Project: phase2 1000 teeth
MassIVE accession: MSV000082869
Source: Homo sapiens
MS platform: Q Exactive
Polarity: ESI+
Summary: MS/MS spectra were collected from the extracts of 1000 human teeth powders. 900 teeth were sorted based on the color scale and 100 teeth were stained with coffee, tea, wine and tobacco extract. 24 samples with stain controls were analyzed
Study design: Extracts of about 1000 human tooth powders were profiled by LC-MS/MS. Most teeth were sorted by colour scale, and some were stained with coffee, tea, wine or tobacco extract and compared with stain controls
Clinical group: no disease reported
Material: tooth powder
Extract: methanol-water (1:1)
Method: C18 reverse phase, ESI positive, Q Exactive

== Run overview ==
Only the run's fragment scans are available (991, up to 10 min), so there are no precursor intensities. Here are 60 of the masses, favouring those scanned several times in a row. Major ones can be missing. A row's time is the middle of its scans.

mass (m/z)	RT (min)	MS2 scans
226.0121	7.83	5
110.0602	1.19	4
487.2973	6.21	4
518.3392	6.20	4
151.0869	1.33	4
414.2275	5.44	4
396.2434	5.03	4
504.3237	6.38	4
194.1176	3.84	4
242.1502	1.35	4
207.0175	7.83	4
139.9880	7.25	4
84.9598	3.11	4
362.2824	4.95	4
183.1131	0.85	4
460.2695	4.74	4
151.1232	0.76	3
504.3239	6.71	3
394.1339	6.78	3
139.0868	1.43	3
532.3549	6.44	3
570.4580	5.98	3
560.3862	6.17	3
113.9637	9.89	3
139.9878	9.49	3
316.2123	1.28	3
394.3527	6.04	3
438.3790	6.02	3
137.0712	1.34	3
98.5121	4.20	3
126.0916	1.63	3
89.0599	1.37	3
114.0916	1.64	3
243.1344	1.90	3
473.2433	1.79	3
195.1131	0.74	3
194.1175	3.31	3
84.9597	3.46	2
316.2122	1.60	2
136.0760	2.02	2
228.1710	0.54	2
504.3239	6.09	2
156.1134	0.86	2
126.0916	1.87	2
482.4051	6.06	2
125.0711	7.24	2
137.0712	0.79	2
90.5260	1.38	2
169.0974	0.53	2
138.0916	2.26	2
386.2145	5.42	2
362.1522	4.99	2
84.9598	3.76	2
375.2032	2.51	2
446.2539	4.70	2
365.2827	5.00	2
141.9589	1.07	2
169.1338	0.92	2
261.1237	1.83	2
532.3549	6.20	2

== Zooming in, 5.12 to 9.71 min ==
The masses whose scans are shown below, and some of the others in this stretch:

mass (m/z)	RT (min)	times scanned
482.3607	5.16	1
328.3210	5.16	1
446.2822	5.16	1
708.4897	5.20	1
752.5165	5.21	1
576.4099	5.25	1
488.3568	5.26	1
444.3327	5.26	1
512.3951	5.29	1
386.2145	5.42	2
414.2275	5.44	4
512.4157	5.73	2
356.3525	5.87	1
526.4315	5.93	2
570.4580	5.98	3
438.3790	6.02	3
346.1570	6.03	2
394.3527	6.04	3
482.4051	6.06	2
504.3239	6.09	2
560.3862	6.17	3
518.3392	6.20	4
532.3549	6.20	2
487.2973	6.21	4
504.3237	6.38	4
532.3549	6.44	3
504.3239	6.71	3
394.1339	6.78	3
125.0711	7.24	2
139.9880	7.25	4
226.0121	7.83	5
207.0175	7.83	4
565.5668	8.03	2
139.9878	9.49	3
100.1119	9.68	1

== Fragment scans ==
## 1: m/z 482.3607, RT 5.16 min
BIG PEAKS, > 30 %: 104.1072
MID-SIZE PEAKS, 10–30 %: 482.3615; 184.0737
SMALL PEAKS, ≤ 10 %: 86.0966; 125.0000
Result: Likely the lipid LPC O-16:0 (C24H52NO6P, [M+H]+).
Annotated peaks:
482.3615 C24H53NO6P+ (precursor)
184.0737 C5H15NO4P+
125.0000 C2H6O4P+
104.1072 C5H14NO+
86.0966 C5H12N+

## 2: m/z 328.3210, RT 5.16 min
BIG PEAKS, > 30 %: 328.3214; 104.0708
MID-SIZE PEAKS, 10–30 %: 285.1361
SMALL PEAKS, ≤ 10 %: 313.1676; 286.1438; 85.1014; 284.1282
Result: Likely formula C20H41NO2 ([M+H]+, ion C20H42NO2+).
Chance of each structure for C20H41NO2 [M+H]+:
carboxymethyl-hexadecyl-dimethylazanium, CCCCCCCCCCCCCCCC[N+](C)(C)CC(=O)[O-]: 15%
none of these: 85%
Annotated peaks:
328.3214 C20H42NO2+ (precursor)
104.0708 C4H10NO2+
85.1014 C6H13+

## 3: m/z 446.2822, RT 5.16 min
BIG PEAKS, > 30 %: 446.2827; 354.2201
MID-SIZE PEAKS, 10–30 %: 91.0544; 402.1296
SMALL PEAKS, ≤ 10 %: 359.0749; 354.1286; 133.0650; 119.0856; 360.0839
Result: [M]+ of C27H41ClNO2; best candidate, uncertain: Strepthonium A, CC(C)(C)CC(C)(C)c1ccc(OCCOCC[N+](C)(C)Cc2ccccc2)c(Cl)c1. Likely class: Benzene and substituted derivatives.
Chance of each structure for C27H41ClNO2 [M]+:
Strepthonium A, CC(C)(C)CC(C)(C)c1ccc(OCCOCC[N+](C)(C)Cc2ccccc2)c(Cl)c1: 53%
none of these: 47%
Annotated peaks:
446.2827 C27H41ClNO2+ (precursor)
354.2201 C20H33ClNO2+ loss of C7H8
133.0650 C9H9O+
119.0856 C9H11+
91.0544 C7H7+

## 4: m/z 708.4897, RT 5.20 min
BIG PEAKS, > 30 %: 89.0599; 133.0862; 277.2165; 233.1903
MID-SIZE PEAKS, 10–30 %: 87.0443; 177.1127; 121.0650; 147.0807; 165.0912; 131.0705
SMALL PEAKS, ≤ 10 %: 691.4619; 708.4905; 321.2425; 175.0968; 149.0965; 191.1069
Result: [M+NH4]+ of C36H66O12; best candidate, uncertain: Octoxynol-11, CC(C)(C)CC(C)(C)c1ccc(OCCOCCOCCOCCOCCOCCOCCOCCOCCOCCOCCO)cc1.
Chance of each structure for C36H66O12 [M+NH4]+:
Octoxynol-11, CC(C)(C)CC(C)(C)c1ccc(OCCOCCOCCOCCOCCOCCOCCOCCOCCOCCOCCO)cc1: 58%
CCCCCCCCc1ccc(OCCOCCOCCOCCOCCOCCOCCOCCOCCOCCOCCO)cc1: 8%
none of these: 34%
Annotated peaks:
708.4905 C36H70NO12+ (precursor)
691.4619 C36H67O12+ loss of NH3
321.2425 C20H33O3+
277.2165 C18H29O2+
233.1903 C16H25O+
191.1069 C12H15O2+
177.1127 C8H17O4+
175.0968 C8H15O4+
165.0912 C10H13O2+
149.0965 C10H13O+
147.0807 C10H11O+
133.0862 C6H13O3+
131.0705 C6H11O3+
121.0650 C8H9O+
89.0599 C4H9O2+
87.0443 C4H7O2+

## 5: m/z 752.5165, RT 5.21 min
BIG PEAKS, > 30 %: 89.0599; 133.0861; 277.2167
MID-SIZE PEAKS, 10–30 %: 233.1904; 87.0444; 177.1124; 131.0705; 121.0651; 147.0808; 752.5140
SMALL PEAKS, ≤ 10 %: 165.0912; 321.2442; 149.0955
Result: [M+NH4]+ of C38H70O13; best candidate, uncertain: CC(C)(C)CC(C)(C)c1ccc(OCCOCCOCCOCCOCCOCCOCCOCCOCCOCCOCCOCCO)cc1.
Chance of each structure for C38H70O13 [M+NH4]+:
CC(C)(C)CC(C)(C)c1ccc(OCCOCCOCCOCCOCCOCCOCCOCCOCCOCCOCCOCCO)cc1: 59%
CCCCCCCCc1ccc(OCCOCCOCCOCCOCCOCCOCCOCCOCCOCCOCCOCCO)cc1: 8%
none of these: 33%
Annotated peaks:
752.5140 C38H74NO13+ (precursor)
321.2442 C20H33O3+
277.2167 C18H29O2+
233.1904 C16H25O+
177.1124 C8H17O4+
165.0912 C10H13O2+
149.0955 C10H13O+
147.0808 C10H11O+
133.0861 C6H13O3+
131.0705 C6H11O3+
121.0651 C8H9O+
89.0599 C4H9O2+
87.0444 C4H7O2+

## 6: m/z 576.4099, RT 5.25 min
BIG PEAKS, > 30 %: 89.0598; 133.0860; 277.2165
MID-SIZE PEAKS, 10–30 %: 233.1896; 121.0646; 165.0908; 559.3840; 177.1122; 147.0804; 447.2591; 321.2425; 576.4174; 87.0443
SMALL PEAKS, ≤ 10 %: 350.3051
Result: [M+NH4]+ of C30H54O9; best candidate, uncertain: Anapoe-X-114, CC(C)(C)CC(C)(C)c1ccc(OCCOCCOCCOCCOCCOCCOCCOCCO)cc1.
Chance of each structure for C30H54O9 [M+NH4]+:
Anapoe-X-114, CC(C)(C)CC(C)(C)c1ccc(OCCOCCOCCOCCOCCOCCOCCOCCO)cc1: 52%
CCCCCCCCc1ccc(OCCOCCOCCOCCOCCOCCOCCOCCO)cc1: 11%
none of these: 37%
Annotated peaks:
576.4174 C30H58NO9+ (precursor)
559.3840 C30H55O9+ loss of NH3
447.2591 C22H39O9+
350.3051 C22H40NO2+
277.2165 C18H29O2+
233.1896 C16H25O+
177.1122 C8H17O4+
165.0908 C10H13O2+
147.0804 C10H11O+
133.0860 C6H13O3+
121.0646 C8H9O+
89.0598 C4H9O2+
87.0443 C4H7O2+

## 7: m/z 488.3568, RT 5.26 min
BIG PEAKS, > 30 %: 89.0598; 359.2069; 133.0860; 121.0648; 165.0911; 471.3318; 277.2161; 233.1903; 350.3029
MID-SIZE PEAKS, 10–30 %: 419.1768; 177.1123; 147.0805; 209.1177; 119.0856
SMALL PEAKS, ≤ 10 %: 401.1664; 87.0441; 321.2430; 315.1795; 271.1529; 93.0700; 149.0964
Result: Likely CC(C)(C)CC(C)(C)c1ccc(OCCOCCOCCOCCOCCOCCO)cc1 (C26H46O7, [M+NH4]+).
Chance of each structure for C26H46O7 [M+NH4]+:
CC(C)(C)CC(C)(C)c1ccc(OCCOCCOCCOCCOCCOCCO)cc1: 77%
none of these: 23%
Annotated peaks:
471.3318 C26H47O7+ loss of NH3
359.2069 C18H31O7+ (*c1ccc(OCCOCCOCCOCCOCCOCCO)cc1)
315.1795 C16H27O6+
233.1903 C16H25O+ (*CCOc1ccc(C(C)(C)CC(C)(C)C)cc1)
209.1177 C12H17O3+
165.0911 C10H13O2+
149.0964 C10H13O+
147.0805 C10H11O+
121.0648 C8H9O+
119.0856 C9H11+
93.0700 C7H9+
87.0441 C4H7O2+

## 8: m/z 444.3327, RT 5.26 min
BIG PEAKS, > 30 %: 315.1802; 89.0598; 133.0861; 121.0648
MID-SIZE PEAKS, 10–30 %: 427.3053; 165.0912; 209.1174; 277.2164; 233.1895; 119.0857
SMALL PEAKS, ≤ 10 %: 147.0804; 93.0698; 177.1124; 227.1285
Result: Likely CC(C)(C)CC(C)(C)c1ccc(OCCOCCOCCOCCOCCO)cc1 (C24H42O6, [M+NH4]+).
Chance of each structure for C24H42O6 [M+NH4]+:
CC(C)(C)CC(C)(C)c1ccc(OCCOCCOCCOCCOCCO)cc1: 76%
none of these: 24%
Annotated peaks:
427.3053 C24H43O6+ loss of NH3
315.1802 C16H27O6+ (*c1ccc(OCCOCCOCCOCCOCCO)cc1)
233.1895 C16H25O+ (*CCOc1ccc(C(C)(C)CC(C)(C)C)cc1)
227.1285 C12H19O4+
209.1174 C12H17O3+
165.0912 C10H13O2+
147.0804 C10H11O+
121.0648 C8H9O+
119.0857 C9H11+
93.0698 C7H9+

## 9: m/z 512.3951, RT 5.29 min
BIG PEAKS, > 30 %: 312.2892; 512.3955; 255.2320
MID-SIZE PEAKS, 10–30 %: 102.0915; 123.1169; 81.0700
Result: Likely formula C29H53NO6 ([M+H]+, ion C29H54NO6+).
Chance of each structure for C29H53NO6 [M+H]+:
CCCCCCCCCCCCCC(=O)OCCN1C(C)(C)CC(OC(=O)CCC(=O)O)CC1(C)C (in silico): 17%
none of these: 83%
Annotated peaks:
512.3955 C29H54NO6+ (precursor)
312.2892 C19H38NO2+
255.2320 C16H31O2+
123.1169 C9H15+
102.0915 C5H12NO+
81.0700 C6H9+

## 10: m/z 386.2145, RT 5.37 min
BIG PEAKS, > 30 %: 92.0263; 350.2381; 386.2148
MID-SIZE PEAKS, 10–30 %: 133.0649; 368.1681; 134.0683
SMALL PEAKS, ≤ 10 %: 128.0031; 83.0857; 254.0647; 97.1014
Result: Losses from the precursor: HCl to 350.2381. Low-mass fragments fit 83.0857 C6H11+.

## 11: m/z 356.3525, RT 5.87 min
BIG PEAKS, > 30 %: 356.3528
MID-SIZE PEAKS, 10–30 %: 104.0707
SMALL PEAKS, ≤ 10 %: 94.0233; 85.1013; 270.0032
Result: Likely formula C22H45NO2 ([M+H]+, ion C22H46NO2+).
Annotated peaks:
356.3528 C22H46NO2+ (precursor)
104.0707 C4H10NO2+
85.1013 C6H13+

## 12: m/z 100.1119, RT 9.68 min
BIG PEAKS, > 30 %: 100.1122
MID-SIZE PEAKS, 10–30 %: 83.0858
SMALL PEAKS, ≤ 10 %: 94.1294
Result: Ion formula C6H14N+; adduct and structure open. A better scan would help confirm this.
Annotated peaks:
100.1122 C6H14N+ (precursor)
83.0858 C6H11+ loss of NH3

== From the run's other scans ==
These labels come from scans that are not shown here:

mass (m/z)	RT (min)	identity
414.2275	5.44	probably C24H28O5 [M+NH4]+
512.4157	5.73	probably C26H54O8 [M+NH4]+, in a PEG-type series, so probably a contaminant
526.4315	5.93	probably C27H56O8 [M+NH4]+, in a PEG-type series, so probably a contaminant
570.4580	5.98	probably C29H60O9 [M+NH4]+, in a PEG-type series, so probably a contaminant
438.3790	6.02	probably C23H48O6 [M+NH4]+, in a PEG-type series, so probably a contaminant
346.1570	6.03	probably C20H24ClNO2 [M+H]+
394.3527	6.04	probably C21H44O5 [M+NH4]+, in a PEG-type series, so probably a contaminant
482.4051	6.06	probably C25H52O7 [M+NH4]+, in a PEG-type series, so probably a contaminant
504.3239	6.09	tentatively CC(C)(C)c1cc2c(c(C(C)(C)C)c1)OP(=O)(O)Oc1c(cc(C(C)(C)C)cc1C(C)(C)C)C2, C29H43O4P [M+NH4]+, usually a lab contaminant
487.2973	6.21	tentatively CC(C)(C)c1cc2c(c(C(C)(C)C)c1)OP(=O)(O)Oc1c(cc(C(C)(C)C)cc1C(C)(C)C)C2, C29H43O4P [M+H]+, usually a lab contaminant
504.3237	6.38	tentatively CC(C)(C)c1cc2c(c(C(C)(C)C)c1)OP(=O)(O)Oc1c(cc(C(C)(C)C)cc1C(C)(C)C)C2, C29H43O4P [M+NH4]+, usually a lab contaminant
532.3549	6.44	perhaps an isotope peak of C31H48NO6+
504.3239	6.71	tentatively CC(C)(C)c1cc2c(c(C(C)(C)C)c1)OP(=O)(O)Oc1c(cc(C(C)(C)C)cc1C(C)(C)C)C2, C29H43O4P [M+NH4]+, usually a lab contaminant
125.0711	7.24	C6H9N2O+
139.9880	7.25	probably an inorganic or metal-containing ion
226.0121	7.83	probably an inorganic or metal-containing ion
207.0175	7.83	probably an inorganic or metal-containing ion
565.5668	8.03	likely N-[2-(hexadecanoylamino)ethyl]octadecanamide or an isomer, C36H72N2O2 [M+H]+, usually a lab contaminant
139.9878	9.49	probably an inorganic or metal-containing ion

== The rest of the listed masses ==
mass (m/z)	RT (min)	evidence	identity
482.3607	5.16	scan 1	likely LPC O-16:0, C24H52NO6P [M+H]+
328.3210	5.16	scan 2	probably C20H41NO2 [M+H]+
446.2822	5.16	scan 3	tentatively Strepthonium A, C27H41ClNO2 [M]+
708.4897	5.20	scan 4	tentatively Octoxynol-11, C36H66O12 [M+NH4]+, usually a lab contaminant
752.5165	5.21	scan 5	tentatively CC(C)(C)CC(C)(C)c1ccc(OCCOCCOCCOCCOCCOCCOCCOCCOCCOCCOCCOCCO)cc1, C38H70O13 [M+NH4]+, usually a lab contaminant
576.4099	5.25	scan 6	tentatively Anapoe-X-114, C30H54O9 [M+NH4]+, usually a lab contaminant
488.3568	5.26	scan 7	likely CC(C)(C)CC(C)(C)c1ccc(OCCOCCOCCOCCOCCOCCO)cc1, C26H46O7 [M+NH4]+, usually a lab contaminant
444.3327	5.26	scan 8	likely CC(C)(C)CC(C)(C)c1ccc(OCCOCCOCCOCCOCCO)cc1, C24H42O6 [M+NH4]+, usually a lab contaminant
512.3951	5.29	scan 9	probably C29H53NO6 [M+H]+
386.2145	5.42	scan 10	unassigned
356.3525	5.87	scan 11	probably C22H45NO2 [M+H]+
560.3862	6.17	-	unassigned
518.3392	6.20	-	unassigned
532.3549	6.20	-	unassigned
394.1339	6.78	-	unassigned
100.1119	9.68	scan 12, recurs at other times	probably C6H14N+ (perhaps background, or a peak's tail)